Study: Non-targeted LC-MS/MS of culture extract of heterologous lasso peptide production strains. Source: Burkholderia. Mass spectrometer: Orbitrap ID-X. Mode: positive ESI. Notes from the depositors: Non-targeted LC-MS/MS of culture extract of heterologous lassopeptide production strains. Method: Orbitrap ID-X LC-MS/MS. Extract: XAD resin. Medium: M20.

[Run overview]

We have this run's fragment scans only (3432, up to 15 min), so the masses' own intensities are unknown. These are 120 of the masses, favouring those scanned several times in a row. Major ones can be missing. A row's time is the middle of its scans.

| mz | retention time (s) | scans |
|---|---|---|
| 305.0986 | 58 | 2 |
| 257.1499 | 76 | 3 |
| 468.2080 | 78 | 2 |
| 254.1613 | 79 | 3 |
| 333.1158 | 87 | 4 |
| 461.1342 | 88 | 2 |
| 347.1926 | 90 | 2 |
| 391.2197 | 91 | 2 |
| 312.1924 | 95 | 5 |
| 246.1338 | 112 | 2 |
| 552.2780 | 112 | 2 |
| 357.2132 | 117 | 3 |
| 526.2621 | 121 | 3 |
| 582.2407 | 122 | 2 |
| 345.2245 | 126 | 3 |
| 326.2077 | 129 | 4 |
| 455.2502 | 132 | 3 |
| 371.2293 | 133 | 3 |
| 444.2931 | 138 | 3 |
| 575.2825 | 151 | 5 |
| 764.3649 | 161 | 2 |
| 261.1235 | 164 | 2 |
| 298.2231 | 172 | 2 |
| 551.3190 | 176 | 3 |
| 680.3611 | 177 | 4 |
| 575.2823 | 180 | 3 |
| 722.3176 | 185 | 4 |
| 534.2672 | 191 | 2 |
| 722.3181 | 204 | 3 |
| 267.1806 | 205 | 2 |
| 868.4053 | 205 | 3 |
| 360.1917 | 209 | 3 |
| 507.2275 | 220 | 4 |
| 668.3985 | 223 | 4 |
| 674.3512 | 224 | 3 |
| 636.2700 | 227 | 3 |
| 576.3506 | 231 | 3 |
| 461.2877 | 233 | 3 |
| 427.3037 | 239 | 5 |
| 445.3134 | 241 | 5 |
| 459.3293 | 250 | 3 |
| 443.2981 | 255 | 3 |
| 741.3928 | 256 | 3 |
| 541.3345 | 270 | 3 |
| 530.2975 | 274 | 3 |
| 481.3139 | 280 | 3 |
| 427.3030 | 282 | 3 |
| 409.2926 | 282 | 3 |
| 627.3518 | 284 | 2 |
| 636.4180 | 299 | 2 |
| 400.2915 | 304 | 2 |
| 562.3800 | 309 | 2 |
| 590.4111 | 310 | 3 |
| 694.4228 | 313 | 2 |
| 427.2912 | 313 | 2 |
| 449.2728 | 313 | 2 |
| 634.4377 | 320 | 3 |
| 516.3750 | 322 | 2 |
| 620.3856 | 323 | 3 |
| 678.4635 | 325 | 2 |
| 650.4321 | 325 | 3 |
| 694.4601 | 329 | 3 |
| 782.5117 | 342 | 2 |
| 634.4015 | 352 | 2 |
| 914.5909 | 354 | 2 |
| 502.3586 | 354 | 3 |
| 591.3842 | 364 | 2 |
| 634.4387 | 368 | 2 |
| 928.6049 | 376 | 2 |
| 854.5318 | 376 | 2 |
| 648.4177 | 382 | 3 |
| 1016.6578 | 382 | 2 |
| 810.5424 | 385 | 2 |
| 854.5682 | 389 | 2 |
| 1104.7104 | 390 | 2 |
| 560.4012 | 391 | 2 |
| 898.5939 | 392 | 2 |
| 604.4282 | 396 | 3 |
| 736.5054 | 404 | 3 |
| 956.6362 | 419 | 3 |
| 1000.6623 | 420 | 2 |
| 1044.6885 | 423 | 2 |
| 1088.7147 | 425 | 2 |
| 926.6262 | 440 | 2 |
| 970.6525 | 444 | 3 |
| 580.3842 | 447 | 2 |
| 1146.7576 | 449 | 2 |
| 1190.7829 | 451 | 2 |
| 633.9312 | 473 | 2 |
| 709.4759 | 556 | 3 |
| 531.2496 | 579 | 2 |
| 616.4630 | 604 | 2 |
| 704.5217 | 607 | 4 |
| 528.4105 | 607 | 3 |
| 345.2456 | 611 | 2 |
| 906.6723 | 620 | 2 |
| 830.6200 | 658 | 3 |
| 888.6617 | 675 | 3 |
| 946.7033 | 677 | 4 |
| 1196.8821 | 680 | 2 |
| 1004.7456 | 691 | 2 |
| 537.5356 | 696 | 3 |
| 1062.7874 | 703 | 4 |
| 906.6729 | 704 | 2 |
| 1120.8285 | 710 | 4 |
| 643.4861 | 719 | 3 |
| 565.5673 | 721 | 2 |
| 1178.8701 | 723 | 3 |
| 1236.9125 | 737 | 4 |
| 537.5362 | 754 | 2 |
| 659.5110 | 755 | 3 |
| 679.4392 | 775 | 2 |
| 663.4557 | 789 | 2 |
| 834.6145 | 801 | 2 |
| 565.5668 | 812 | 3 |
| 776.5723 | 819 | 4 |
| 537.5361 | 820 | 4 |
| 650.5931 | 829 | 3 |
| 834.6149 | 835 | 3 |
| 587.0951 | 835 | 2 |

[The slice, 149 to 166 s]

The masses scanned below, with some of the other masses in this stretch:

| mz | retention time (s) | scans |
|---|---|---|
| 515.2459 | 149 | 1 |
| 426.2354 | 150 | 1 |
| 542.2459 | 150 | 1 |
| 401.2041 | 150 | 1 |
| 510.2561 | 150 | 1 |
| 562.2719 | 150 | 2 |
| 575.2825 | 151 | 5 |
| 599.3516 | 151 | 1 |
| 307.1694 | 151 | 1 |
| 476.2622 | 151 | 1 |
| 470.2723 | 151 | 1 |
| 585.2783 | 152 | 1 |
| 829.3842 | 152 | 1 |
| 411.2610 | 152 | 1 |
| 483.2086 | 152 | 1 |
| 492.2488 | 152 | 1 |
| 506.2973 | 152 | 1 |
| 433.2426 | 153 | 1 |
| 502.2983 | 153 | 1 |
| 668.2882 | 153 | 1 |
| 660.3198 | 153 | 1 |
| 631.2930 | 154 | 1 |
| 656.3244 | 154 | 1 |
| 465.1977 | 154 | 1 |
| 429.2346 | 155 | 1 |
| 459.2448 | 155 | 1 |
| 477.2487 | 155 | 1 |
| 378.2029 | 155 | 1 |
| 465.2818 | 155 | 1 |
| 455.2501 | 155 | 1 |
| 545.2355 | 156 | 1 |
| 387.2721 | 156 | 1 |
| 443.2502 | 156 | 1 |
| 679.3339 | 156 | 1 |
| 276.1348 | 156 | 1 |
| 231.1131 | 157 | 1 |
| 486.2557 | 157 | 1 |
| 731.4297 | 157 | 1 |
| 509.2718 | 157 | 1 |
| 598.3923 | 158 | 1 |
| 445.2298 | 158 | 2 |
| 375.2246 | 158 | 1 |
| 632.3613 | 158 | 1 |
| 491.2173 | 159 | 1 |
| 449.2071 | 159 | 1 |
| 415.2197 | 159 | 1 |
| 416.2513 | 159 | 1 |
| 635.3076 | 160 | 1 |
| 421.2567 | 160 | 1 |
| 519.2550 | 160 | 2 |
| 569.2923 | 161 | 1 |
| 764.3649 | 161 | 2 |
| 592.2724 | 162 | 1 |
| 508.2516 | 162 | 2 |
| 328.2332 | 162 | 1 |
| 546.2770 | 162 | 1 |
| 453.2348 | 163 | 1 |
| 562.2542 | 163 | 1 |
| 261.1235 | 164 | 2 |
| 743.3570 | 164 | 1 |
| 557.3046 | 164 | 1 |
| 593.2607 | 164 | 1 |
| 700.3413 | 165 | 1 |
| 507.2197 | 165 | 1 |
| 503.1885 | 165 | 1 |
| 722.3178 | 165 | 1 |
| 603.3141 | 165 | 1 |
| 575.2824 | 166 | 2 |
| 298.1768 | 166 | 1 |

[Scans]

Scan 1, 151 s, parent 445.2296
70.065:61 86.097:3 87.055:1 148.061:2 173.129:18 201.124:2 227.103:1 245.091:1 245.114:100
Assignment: Likely formula C19H32N4O8 ([M+H]+, ion C19H33N4O8+). Class: Polypeptides.
Annotated peaks:
  245.114: C10H17N2O5+
  173.129: C8H17N2O2+
  70.065: C4H8N+

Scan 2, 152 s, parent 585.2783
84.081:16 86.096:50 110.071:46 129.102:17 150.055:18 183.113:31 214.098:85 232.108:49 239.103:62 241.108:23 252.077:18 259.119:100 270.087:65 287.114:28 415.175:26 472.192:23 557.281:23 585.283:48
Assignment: Tentative formulas, best first: C26H41N4O11+ 0.28. Mass differences fit CO to 557.281. By mass alone: 129.102 C6H13N2O+, 110.071 C5H8N3+, 86.096 C5H12N+, 84.081 C5H10N+. Possible markers: 110.071 (histidine immonium), 86.096 (leucine or isoleucine immonium), 84.081 (lysine or pipecolate immonium).

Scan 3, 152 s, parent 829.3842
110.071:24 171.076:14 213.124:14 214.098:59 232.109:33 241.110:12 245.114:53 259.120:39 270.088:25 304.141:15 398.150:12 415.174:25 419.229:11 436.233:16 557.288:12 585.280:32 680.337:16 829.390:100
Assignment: By mass alone: 171.076 C7H11N2O3+, 110.071 C5H8N3+. Possible markers: 110.071 (histidine immonium).

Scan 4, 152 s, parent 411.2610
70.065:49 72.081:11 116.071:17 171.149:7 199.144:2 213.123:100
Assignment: [M+H]+ of C20H34N4O5; probably CC(C)C(N)C(=O)NC(C(=O)N1CCCC1C(=O)N1CCCC1C(=O)O)C(C)C or a near isomer. Class: Polypeptides.
Annotated peaks:
  213.123: C10H17N2O3+
  171.149: C9H19N2O+
  116.071: C5H10NO2+
  72.081: C4H10N+
  70.065: C4H8N+

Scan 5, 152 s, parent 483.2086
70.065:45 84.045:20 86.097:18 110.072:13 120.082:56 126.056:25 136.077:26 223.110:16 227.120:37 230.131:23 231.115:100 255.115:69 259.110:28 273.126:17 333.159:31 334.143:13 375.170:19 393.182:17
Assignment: By mass alone: 86.097 C5H12N+, 84.045 C4H6NO+, 70.065 C4H8N+. Possible markers: 86.097 (leucine or isoleucine immonium), 84.045 (glutamate or glutamine fragment), 70.065 (proline immonium).

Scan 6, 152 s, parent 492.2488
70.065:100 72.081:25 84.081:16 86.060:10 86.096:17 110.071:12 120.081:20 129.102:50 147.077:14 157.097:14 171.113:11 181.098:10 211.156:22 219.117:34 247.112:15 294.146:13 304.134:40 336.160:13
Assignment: By mass alone: 171.113 C8H15N2O2+, 157.097 C7H13N2O2+, 147.077 C5H11N2O3+, 129.102 C6H13N2O+, 120.081 C8H10N+, 110.071 C5H8N3+, 86.096 C5H12N+, 86.060 C4H8NO+, 84.081 C5H10N+, 72.081 C4H10N+, 70.065 C4H8N+. Possible markers: 120.081 (phenylalanine immonium), 86.096 (leucine or isoleucine immonium), 84.081 (lysine or pipecolate immonium).

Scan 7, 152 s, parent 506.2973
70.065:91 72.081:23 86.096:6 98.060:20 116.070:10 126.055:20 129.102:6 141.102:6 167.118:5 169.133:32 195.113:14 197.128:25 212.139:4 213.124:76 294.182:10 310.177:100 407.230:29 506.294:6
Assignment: Likely formula C25H39N5O6 ([M+H]+, ion C25H40N5O6+). Class: Polypeptides.
Annotated peaks:
  506.294: C25H40N5O6+ (precursor)
  407.230: C20H31N4O5+
  310.177: C15H24N3O4+
  294.182: C15H24N3O3+
  213.124: C10H17N2O3+
  212.139: C10H18N3O2+
  197.128: C10H17N2O2+
  195.113: C10H15N2O2+
  169.133: C9H17N2O+
  167.118: C9H15N2O+
  141.102: C7H13N2O+
  129.102: C6H13N2O+
  126.055: C6H8NO2+
  116.070: C5H10NO2+
  98.060: C5H8NO+
  86.096: C5H12N+
  72.081: C4H10N+
  70.065: C4H8N+
Chance of each structure for C25H39N5O6 [M+H]+:
  0.20 CC(C)C(N)C(=O)N1CCCC1C(=O)N1CCCC1C(=O)N1CCCC1C(=O)N1CCCC1C(=O)O (in silico)
  0.03 CC(C)C(NC(=O)C1CCCN1)C(=O)N1CCCC1C(=O)N1CCCC1C(=O)N1CCCC1C(=O)O (in silico)
  0.77 none of these

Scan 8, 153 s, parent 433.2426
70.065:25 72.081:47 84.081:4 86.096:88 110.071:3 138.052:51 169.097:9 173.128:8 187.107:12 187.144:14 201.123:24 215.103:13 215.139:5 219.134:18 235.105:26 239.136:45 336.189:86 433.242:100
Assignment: Appears at about the same time as scan 4, and the two masses fit one molecule, C20H34N4O5, as [M+H]+ there and [M+Na]+ here. So this ion is probably C20H34N4NaO5+.
Annotated peaks:
  433.242: C20H34N4NaO5+ (precursor)
  336.189: C15H27N3NaO4+
  239.136: C10H20N2NaO3+
  235.105: C10H16N2NaO3+
  219.134: C9H19N2O4+
  215.139: C10H19N2O3+
  215.103: C9H15N2O4+
  201.123: C9H17N2O3+
  187.144: C9H19N2O2+
  187.107: C8H15N2O3+
  173.128: C8H17N2O2+
  169.097: C8H13N2O2+
  138.052: C5H9NNaO2+
  86.096: C5H12N+
  84.081: C5H10N+
  72.081: C4H10N+
  70.065: C4H8N+
Chance of each structure for C20H34N4O5 [M+Na]+:
  0.34 CC(C)C(N)C(=O)NC(C(=O)N1CCCC1C(=O)N1CCCC1C(=O)O)C(C)C
  0.66 none of these

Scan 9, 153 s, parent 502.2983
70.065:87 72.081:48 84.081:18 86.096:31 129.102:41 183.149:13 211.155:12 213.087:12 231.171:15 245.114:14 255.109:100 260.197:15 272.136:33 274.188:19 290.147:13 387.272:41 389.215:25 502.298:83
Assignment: Tentative composition C21H40N7O7+.
Annotated peaks:
  502.298: C21H40N7O7+ (precursor)
  389.215: C15H29N6O6+
  387.272: C17H35N6O4+
  290.147: C10H20N5O5+
  274.188: C11H24N5O3+
  272.136: C10H18N5O4+
  260.197: C12H26N3O3+
  255.109: C10H15N4O4+
  231.171: C11H23N2O3+
  213.087: C9H13N2O4+
  211.155: C10H19N4O+
  183.149: C10H19N2O+
  129.102: C6H13N2O+
  86.096: C5H12N+
  84.081: C5H10N+
  72.081: C4H10N+
  70.065: C4H8N+

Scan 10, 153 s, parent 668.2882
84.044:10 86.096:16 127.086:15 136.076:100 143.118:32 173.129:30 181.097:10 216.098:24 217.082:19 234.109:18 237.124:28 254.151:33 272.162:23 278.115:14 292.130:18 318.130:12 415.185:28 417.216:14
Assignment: By mass alone: 173.129 C8H17N2O2+, 143.118 C7H15N2O+, 136.076 C8H10NO+, 127.086 C6H11N2O+, 86.096 C5H12N+, 84.044 C4H6NO+. Possible markers: 136.076 (tyrosine immonium), 86.096 (leucine or isoleucine immonium).

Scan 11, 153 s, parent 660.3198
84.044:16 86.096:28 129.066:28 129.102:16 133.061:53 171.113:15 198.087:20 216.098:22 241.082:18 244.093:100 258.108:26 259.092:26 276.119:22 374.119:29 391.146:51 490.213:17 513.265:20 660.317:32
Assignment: Likely formula C27H45N7O12 ([M+H]+, ion C27H46N7O12+). Class: Polypeptides.
Annotated peaks:
  660.317: C27H46N7O12+ (precursor)
  490.213: C19H32N5O10+
  391.146: C14H23N4O9+
  374.119: C14H20N3O9+
  276.119: C10H18N3O6+
  259.092: C10H15N2O6+
  258.108: C10H16N3O5+
  244.093: C9H14N3O5+
  241.082: C10H13N2O5+
  216.098: C8H14N3O4+
  198.087: C8H12N3O3+
  171.113: C8H15N2O2+
  133.061: C4H9N2O3+
  129.102: C6H13N2O+
  129.066: C5H9N2O2+
  86.096: C5H12N+
  84.044: C4H6NO+

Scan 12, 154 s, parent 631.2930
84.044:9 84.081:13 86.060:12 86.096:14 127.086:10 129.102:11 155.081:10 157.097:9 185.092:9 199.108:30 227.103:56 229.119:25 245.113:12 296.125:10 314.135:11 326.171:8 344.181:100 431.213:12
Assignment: Likely formula C26H42N6O12 ([M+H]+, ion C26H43N6O12+). Class: Polypeptides.
Annotated peaks:
  344.181: C15H26N3O6+
  326.171: C15H24N3O5+
  314.135: C13H20N3O6+
  296.125: C13H18N3O5+
  227.103: C10H15N2O4+
  199.108: C9H15N2O3+
  185.092: C8H13N2O3+
  157.097: C7H13N2O2+
  155.081: C7H11N2O2+
  129.102: C6H13N2O+
  127.086: C6H11N2O+
  86.096: C5H12N+
  86.060: C4H8NO+
  84.081: C5H10N+
  84.044: C4H6NO+

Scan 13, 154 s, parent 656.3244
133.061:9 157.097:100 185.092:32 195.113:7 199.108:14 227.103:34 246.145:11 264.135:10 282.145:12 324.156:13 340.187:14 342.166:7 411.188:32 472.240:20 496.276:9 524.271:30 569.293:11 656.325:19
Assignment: Tentatively CCC(C)C(NC(=O)C(CCC(=O)O)NC(=O)C1CCCN1C(=O)C1CCCN1C(=O)C(N)CO)C(=O)NC(CC(N)=O)C(=O)O or a related isomer (C28H45N7O11, [M+H]+). Class: Polypeptides.
Annotated peaks:
  656.325: C28H46N7O11+ (precursor)
  569.293: C25H41N6O9+
  524.271: C24H38N5O8+
  472.240: C20H34N5O8+
  411.188: C18H27N4O7+
  264.135: C13H18N3O3+
  227.103: C10H15N2O4+
  199.108: C9H15N2O3+
  195.113: C10H15N2O2+
  185.092: C8H13N2O3+
  157.097: C7H13N2O2+
  133.061: C4H9N2O3+
Chance of each structure for C28H45N7O11 [M+H]+:
  0.28 CCC(C)C(NC(=O)C(CCC(=O)O)NC(=O)C1CCCN1C(=O)C1CCCN1C(=O)C(N)CO)C(=O)NC(CC(N)=O)C(=O)O
  0.72 none of these

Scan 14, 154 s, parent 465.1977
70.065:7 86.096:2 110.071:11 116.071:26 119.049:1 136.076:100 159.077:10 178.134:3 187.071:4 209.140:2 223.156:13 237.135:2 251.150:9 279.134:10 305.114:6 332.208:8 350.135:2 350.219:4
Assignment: Likely formula C21H28N4O8 ([M+H]+, ion C21H29N4O8+).
Annotated peaks:
  305.114: C15H17N2O5+
  279.134: C14H19N2O4+
  251.150: C12H19N4O2+
  223.156: C11H19N4O+
  159.077: C6H11N2O3+
  136.076: C8H10NO+
  116.071: C5H10NO2+
  110.071: C5H8N3+
  70.065: C4H8N+

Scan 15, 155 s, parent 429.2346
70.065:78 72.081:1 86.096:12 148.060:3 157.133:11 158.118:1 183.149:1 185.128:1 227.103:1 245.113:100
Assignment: Likely formula C19H32N4O7 ([M+H]+, ion C19H33N4O7+). Class: Polypeptides.
Annotated peaks:
  245.113: C10H17N2O5+
  157.133: C8H17N2O+
  86.096: C5H12N+
  70.065: C4H8N+

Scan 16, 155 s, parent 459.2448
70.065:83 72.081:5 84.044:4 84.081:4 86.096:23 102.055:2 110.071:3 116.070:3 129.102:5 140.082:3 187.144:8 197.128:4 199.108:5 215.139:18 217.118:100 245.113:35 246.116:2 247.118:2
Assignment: Composition C20H35N4O8+; not identified further. Class: Polypeptides.
Annotated peaks:
  245.113: C10H17N2O5+
  217.118: C9H17N2O4+
  215.139: C10H19N2O3+
  199.108: C9H15N2O3+
  187.144: C9H19N2O2+
  129.102: C6H13N2O+
  86.096: C5H12N+
  72.081: C4H10N+
  70.065: C4H8N+

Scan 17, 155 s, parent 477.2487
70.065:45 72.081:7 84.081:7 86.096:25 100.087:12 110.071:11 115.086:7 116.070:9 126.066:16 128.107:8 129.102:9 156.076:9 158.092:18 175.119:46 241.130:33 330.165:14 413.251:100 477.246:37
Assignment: By mass alone: 158.092 C6H12N3O2+, 156.076 C6H10N3O2+, 126.066 C5H8N3O+, 116.070 C5H10NO2+, 115.086 C5H11N2O+, 110.071 C5H8N3+, 100.087 C4H10N3+, 86.096 C5H12N+, 84.081 C5H10N+, 72.081 C4H10N+, 70.065 C4H8N+. Possible markers: 86.096 (leucine or isoleucine immonium), 70.065 (proline immonium).

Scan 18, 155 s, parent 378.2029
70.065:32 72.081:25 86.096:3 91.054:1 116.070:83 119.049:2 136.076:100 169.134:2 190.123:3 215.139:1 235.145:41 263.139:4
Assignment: Likely formula C19H27N3O5 ([M+H]+, ion C19H28N3O5+). Class: Carboxylic acids and derivatives.
Annotated peaks:
  235.145: C13H19N2O2+
  136.076: C8H10NO+
  116.070: C5H10NO2+
  72.081: C4H10N+
  70.065: C4H8N+
Chance of each structure for C19H27N3O5 [M+H]+:
  0.27 Val-Tyr-Pro, CC(C)C(N)C(=O)NC(Cc1ccc(O)cc1)C(=O)N1CCCC1C(=O)O
  0.20 Tyr-Val-Pro, CC(C)C(NC(=O)C(N)Cc1ccc(O)cc1)C(=O)N1CCCC1C(=O)O
  0.53 none of these

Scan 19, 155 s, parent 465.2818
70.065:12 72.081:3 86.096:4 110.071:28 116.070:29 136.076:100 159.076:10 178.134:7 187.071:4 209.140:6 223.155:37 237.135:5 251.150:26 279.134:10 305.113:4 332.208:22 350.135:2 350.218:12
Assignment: Likely formula C22H36N6O5 ([M+H]+, ion C22H37N6O5+). A better scan would help confirm this.
Annotated peaks:
  350.218: C17H28N5O3+
  332.208: C17H26N5O2+
  305.113: C15H17N2O5+
  279.134: C14H19N2O4+
  251.150: C12H19N4O2+
  237.135: C11H17N4O2+
  223.155: C11H19N4O+
  209.140: C10H17N4O+
  178.134: C10H16N3+
  159.076: C6H11N2O3+
  136.076: C8H10NO+
  116.070: C5H10NO2+
  110.071: C5H8N3+
  86.096: C5H12N+
  70.065: C4H8N+

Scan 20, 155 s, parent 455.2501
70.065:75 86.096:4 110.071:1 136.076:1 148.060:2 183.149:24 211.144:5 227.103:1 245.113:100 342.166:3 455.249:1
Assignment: Composition C21H35N4O7+; not identified further. Class: Polypeptides.
Annotated peaks:
  455.249: C21H35N4O7+ (precursor)
  245.113: C10H17N2O5+
  211.144: C11H19N2O2+
  183.149: C10H19N2O+
  86.096: C5H12N+
  70.065: C4H8N+

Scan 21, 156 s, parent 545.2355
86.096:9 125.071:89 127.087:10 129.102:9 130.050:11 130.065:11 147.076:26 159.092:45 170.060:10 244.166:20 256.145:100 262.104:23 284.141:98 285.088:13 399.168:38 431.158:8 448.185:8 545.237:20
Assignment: Likely formula C25H32N6O8 ([M+H]+, ion C25H33N6O8+). Class: Polypeptides.
Annotated peaks:
  545.237: C25H33N6O8+ (precursor)
  262.104: C9H16N3O6+
  256.145: C15H18N3O+
  244.166: C11H22N3O3+
  170.060: C11H8NO+
  159.092: C10H11N2+
  147.076: C5H11N2O3+
  130.065: C9H8N+
  130.050: C5H8NO3+
  129.102: C6H13N2O+
  127.087: C6H11N2O+
  125.071: C6H9N2O+
  86.096: C5H12N+
Chance of each structure for C25H32N6O8 [M+H]+:
  0.21 NC(=O)CCC(NC(=O)C(CC(=O)O)NC(=O)C(Cc1c[nH]c2ccccc12)NC(=O)C1CCCN1)C(=O)O (in silico)
  0.79 none of these

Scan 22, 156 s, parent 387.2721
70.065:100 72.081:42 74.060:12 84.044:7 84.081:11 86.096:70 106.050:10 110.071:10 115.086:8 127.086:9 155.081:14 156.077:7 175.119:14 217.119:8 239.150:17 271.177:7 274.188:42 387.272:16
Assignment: Likely formula C17H34N6O4 ([M+H]+, ion C17H35N6O4+). Class: Polypeptides.
Annotated peaks:
  387.272: C17H35N6O4+ (precursor)
  274.188: C11H24N5O3+
  271.177: C12H23N4O3+
  239.150: C11H19N4O2+
  217.119: C9H17N2O4+
  175.119: C6H15N4O2+
  156.077: C6H10N3O2+
  155.081: C7H11N2O2+
  127.086: C6H11N2O+
  115.086: C5H11N2O+
  110.071: C5H8N3+
  106.050: C3H8NO3+
  86.096: C5H12N+
  84.081: C5H10N+
  84.044: C4H6NO+
  74.060: C3H8NO+
  72.081: C4H10N+
  70.065: C4H8N+
Chance of each structure for C17H34N6O4 [M+H]+:
  0.11 Val-Arg-Ile, CCC(C)C(NC(=O)C(CCCN=C(N)N)NC(=O)C(N)C(C)C)C(=O)O
  0.06 Val-Arg-Leu, CC(C)CC(NC(=O)C(CCCN=C(N)N)NC(=O)C(N)C(C)C)C(=O)O
  0.83 none of these

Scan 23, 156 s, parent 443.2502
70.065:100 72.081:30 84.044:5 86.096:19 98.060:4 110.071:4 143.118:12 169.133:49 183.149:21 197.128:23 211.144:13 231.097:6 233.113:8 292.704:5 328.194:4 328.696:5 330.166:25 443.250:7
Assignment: Composition C20H35N4O7+; not identified further. May be an in-source fragment.
Annotated peaks:
  443.250: C20H35N4O7+ (precursor)
  330.166: C14H24N3O6+
  233.113: C9H17N2O5+
  231.097: C9H15N2O5+
  211.144: C11H19N2O2+
  197.128: C10H17N2O2+
  183.149: C10H19N2O+
  169.133: C9H17N2O+
  143.118: C7H15N2O+
  110.071: C5H8N3+
  98.060: C5H8NO+
  86.096: C5H12N+
  84.044: C4H6NO+
  72.081: C4H10N+
  70.065: C4H8N+

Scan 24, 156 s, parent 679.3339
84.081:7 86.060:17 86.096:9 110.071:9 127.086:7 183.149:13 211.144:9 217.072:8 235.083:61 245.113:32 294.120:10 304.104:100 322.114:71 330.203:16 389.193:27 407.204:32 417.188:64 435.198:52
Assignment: By mass alone: 127.086 C6H11N2O+, 110.071 C5H8N3+, 86.096 C5H12N+, 86.060 C4H8NO+, 84.081 C5H10N+.

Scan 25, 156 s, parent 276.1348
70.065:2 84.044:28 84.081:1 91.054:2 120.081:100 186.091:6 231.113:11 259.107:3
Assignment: Tentatively Cyclo(S-Phe-S-Gln), NC(=O)CCC1NC(=O)C(Cc2ccccc2)NC1=O or a related isomer (C14H17N3O3, [M+H]+). Class: Carboxylic acids and derivatives.
Annotated peaks:
  231.113: C13H15N2O2+
  186.091: C12H12NO+
  120.081: C8H10N+
  84.044: C4H6NO+

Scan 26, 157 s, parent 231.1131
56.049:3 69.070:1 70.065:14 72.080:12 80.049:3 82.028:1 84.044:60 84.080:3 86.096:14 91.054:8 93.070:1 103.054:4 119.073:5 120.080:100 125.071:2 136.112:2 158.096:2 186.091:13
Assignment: Composition C13H15N2O2+; not identified further. Class: Carboxylic acids and derivatives.
Annotated peaks:
  186.091: C12H12NO+
  120.080: C8H10N+
  103.054: C8H7+
  91.054: C7H7+
  84.044: C4H6NO+
  72.080: C4H10N+
  70.065: C4H8N+

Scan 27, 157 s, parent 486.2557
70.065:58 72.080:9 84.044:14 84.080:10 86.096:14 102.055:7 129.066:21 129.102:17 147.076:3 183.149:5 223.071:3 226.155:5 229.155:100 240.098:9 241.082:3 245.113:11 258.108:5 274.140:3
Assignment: Composition C21H36N5O8+; not identified further.
Annotated peaks:
  258.108: C10H16N3O5+
  245.113: C10H17N2O5+
  240.098: C10H14N3O4+
  229.155: C11H21N2O3+
  226.155: C11H20N3O2+
  183.149: C10H19N2O+
  129.102: C6H13N2O+
  129.066: C5H9N2O2+
  102.055: C4H8NO2+
  86.096: C5H12N+
  84.080: C5H10N+
  84.044: C4H6NO+
  72.080: C4H10N+
  70.065: C4H8N+

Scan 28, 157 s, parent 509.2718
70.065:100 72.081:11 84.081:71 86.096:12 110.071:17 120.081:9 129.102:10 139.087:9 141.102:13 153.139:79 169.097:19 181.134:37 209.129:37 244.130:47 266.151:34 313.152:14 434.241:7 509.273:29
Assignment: Likely formula C23H36N6O7 ([M+H]+, ion C23H37N6O7+). Class: Polypeptides.
Annotated peaks:
  509.273: C23H37N6O7+ (precursor)
  244.130: C10H18N3O4+
  209.129: C11H17N2O2+
  181.134: C10H17N2O+
  169.097: C8H13N2O2+
  153.139: C9H17N2+
  141.102: C7H13N2O+
  139.087: C7H11N2O+
  129.102: C6H13N2O+
  120.081: C8H10N+
  110.071: C5H8N3+
  86.096: C5H12N+
  84.081: C5H10N+
  72.081: C4H10N+
  70.065: C4H8N+

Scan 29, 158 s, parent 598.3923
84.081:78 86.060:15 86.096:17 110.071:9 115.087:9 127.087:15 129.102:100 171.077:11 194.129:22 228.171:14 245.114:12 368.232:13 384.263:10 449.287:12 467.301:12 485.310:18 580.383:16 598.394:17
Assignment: Tentative composition C28H52N7O7+.
Annotated peaks:
  598.394: C28H52N7O7+ (precursor)
  580.383: C28H50N7O6+
  449.287: C22H37N6O4+
  384.263: C20H36N2O5+•
  368.232: C19H32N2O5+•
  228.171: C11H22N3O2+
  194.129: C10H16N3O+
  171.077: C7H11N2O3+
  129.102: C6H13N2O+
  127.087: C6H11N2O+
  115.087: C5H11N2O+
  110.071: C5H8N3+
  86.096: C5H12N+
  86.060: C4H8NO+
  84.081: C5H10N+

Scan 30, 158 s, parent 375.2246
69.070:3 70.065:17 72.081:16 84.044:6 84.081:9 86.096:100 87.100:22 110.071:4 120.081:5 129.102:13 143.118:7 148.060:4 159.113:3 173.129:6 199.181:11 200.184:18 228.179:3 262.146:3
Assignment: Likely formula C16H30N4O6 ([M+H]+, ion C16H31N4O6+). Class: Polypeptides.
Annotated peaks:
  199.181: C11H23N2O+
  173.129: C8H17N2O2+
  148.060: C5H10NO4+
  143.118: C7H15N2O+
  129.102: C6H13N2O+
  120.081: C8H10N+
  110.071: C5H8N3+
  86.096: C5H12N+
  84.081: C5H10N+
  84.044: C4H6NO+
  72.081: C4H10N+
  70.065: C4H8N+

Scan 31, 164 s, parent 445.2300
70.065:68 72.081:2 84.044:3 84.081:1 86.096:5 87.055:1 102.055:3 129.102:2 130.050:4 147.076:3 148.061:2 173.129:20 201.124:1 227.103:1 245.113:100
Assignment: Likely formula C19H32N4O8 ([M+H]+, ion C19H33N4O8+). Class: Polypeptides.
Annotated peaks:
  245.113: C10H17N2O5+
  173.129: C8H17N2O2+
  86.096: C5H12N+
  70.065: C4H8N+

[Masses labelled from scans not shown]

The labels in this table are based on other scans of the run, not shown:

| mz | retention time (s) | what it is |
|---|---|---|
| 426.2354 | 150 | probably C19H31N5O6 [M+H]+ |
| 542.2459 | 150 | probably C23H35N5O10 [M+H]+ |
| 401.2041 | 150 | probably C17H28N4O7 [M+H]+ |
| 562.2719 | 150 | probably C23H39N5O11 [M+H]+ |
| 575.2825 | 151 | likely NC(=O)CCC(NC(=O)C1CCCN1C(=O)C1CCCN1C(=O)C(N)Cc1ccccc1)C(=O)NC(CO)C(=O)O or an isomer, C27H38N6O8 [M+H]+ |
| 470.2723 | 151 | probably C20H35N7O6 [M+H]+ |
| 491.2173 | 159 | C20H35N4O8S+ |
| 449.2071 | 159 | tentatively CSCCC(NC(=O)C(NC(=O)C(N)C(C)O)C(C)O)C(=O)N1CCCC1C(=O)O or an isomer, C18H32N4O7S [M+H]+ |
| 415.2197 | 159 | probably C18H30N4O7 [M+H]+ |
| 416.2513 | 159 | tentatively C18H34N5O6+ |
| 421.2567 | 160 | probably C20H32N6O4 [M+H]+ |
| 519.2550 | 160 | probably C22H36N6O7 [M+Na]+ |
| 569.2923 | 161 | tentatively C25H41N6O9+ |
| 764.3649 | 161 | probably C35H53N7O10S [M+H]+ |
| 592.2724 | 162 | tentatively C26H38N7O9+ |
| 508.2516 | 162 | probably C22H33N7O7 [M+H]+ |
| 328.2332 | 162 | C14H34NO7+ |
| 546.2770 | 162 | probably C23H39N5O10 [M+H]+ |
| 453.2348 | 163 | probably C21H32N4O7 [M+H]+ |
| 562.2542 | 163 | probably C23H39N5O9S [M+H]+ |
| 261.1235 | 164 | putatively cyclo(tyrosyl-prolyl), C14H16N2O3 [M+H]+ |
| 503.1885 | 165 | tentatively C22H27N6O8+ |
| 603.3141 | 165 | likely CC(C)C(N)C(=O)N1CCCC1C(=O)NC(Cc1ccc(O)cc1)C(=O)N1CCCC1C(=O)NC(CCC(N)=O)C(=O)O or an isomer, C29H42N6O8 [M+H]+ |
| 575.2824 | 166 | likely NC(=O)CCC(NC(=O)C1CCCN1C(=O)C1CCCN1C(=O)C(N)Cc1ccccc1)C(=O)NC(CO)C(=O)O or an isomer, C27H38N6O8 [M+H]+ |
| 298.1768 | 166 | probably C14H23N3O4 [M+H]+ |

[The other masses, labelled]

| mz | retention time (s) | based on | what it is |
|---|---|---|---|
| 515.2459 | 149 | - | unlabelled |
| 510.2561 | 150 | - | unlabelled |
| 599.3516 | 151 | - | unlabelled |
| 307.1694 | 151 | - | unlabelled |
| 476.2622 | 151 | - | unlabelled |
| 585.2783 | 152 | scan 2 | unlabelled |
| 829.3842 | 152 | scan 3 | unlabelled |
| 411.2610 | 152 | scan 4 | likely CC(C)C(N)C(=O)NC(C(=O)N1CCCC1C(=O)N1CCCC1C(=O)O)C(C)C or an isomer, C20H34N4O5 [M+H]+ |
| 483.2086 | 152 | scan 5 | unlabelled |
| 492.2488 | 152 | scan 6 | unlabelled |
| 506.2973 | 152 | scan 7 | probably C25H39N5O6 [M+H]+ |
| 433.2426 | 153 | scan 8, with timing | probably [M+Na]+ of the molecule that gives 411.2610 (C20H34N4O5) |
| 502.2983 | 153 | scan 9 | tentatively C21H40N7O7+ |
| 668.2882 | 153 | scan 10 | unlabelled |
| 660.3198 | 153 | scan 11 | probably C27H45N7O12 [M+H]+ |
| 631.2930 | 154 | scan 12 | probably C26H42N6O12 [M+H]+ |
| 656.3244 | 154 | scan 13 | tentatively CCC(C)C(NC(=O)C(CCC(=O)O)NC(=O)C1CCCN1C(=O)C1CCCN1C(=O)C(N)CO)C(=O)NC(CC(N)=O)C(=O)O or an isomer, C28H45N7O11 [M+H]+ |
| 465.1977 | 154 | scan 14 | probably C21H28N4O8 [M+H]+ |
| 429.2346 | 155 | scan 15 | probably C19H32N4O7 [M+H]+ |
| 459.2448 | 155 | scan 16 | C20H35N4O8+ |
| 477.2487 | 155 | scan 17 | unlabelled |
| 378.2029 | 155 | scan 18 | probably C19H27N3O5 [M+H]+ |
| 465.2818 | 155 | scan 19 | probably C22H36N6O5 [M+H]+ |
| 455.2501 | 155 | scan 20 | C21H35N4O7+ |
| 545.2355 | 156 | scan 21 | probably C25H32N6O8 [M+H]+ |
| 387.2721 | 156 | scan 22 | probably C17H34N6O4 [M+H]+ |
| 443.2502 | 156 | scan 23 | C20H35N4O7+ |
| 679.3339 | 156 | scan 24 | unlabelled |
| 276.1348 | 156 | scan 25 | tentatively Cyclo(S-Phe-S-Gln) or an isomer, C14H17N3O3 [M+H]+ |
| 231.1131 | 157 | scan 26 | C13H15N2O2+ |
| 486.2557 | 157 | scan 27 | C21H36N5O8+ |
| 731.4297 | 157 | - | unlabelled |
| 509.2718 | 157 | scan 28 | probably C23H36N6O7 [M+H]+ |
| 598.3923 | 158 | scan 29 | tentatively C28H52N7O7+ |
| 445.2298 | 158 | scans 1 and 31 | probably C19H32N4O8 [M+H]+ |
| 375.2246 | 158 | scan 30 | probably C16H30N4O6 [M+H]+ |
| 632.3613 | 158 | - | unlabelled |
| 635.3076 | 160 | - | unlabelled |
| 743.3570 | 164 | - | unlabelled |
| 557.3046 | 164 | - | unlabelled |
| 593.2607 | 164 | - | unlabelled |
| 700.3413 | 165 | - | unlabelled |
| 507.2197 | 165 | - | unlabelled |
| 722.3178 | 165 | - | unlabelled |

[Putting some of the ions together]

- At 152 s, 2 masses probably come from one molecule, likely CC(C)C(N)C(=O)NC(C(=O)N1CCCC1C(=O)N1CCCC1C(=O)O)C(C)C or an isomer (C20H34N4O5): 411.2610 [M+H]+ and 433.2426 [M+Na]+.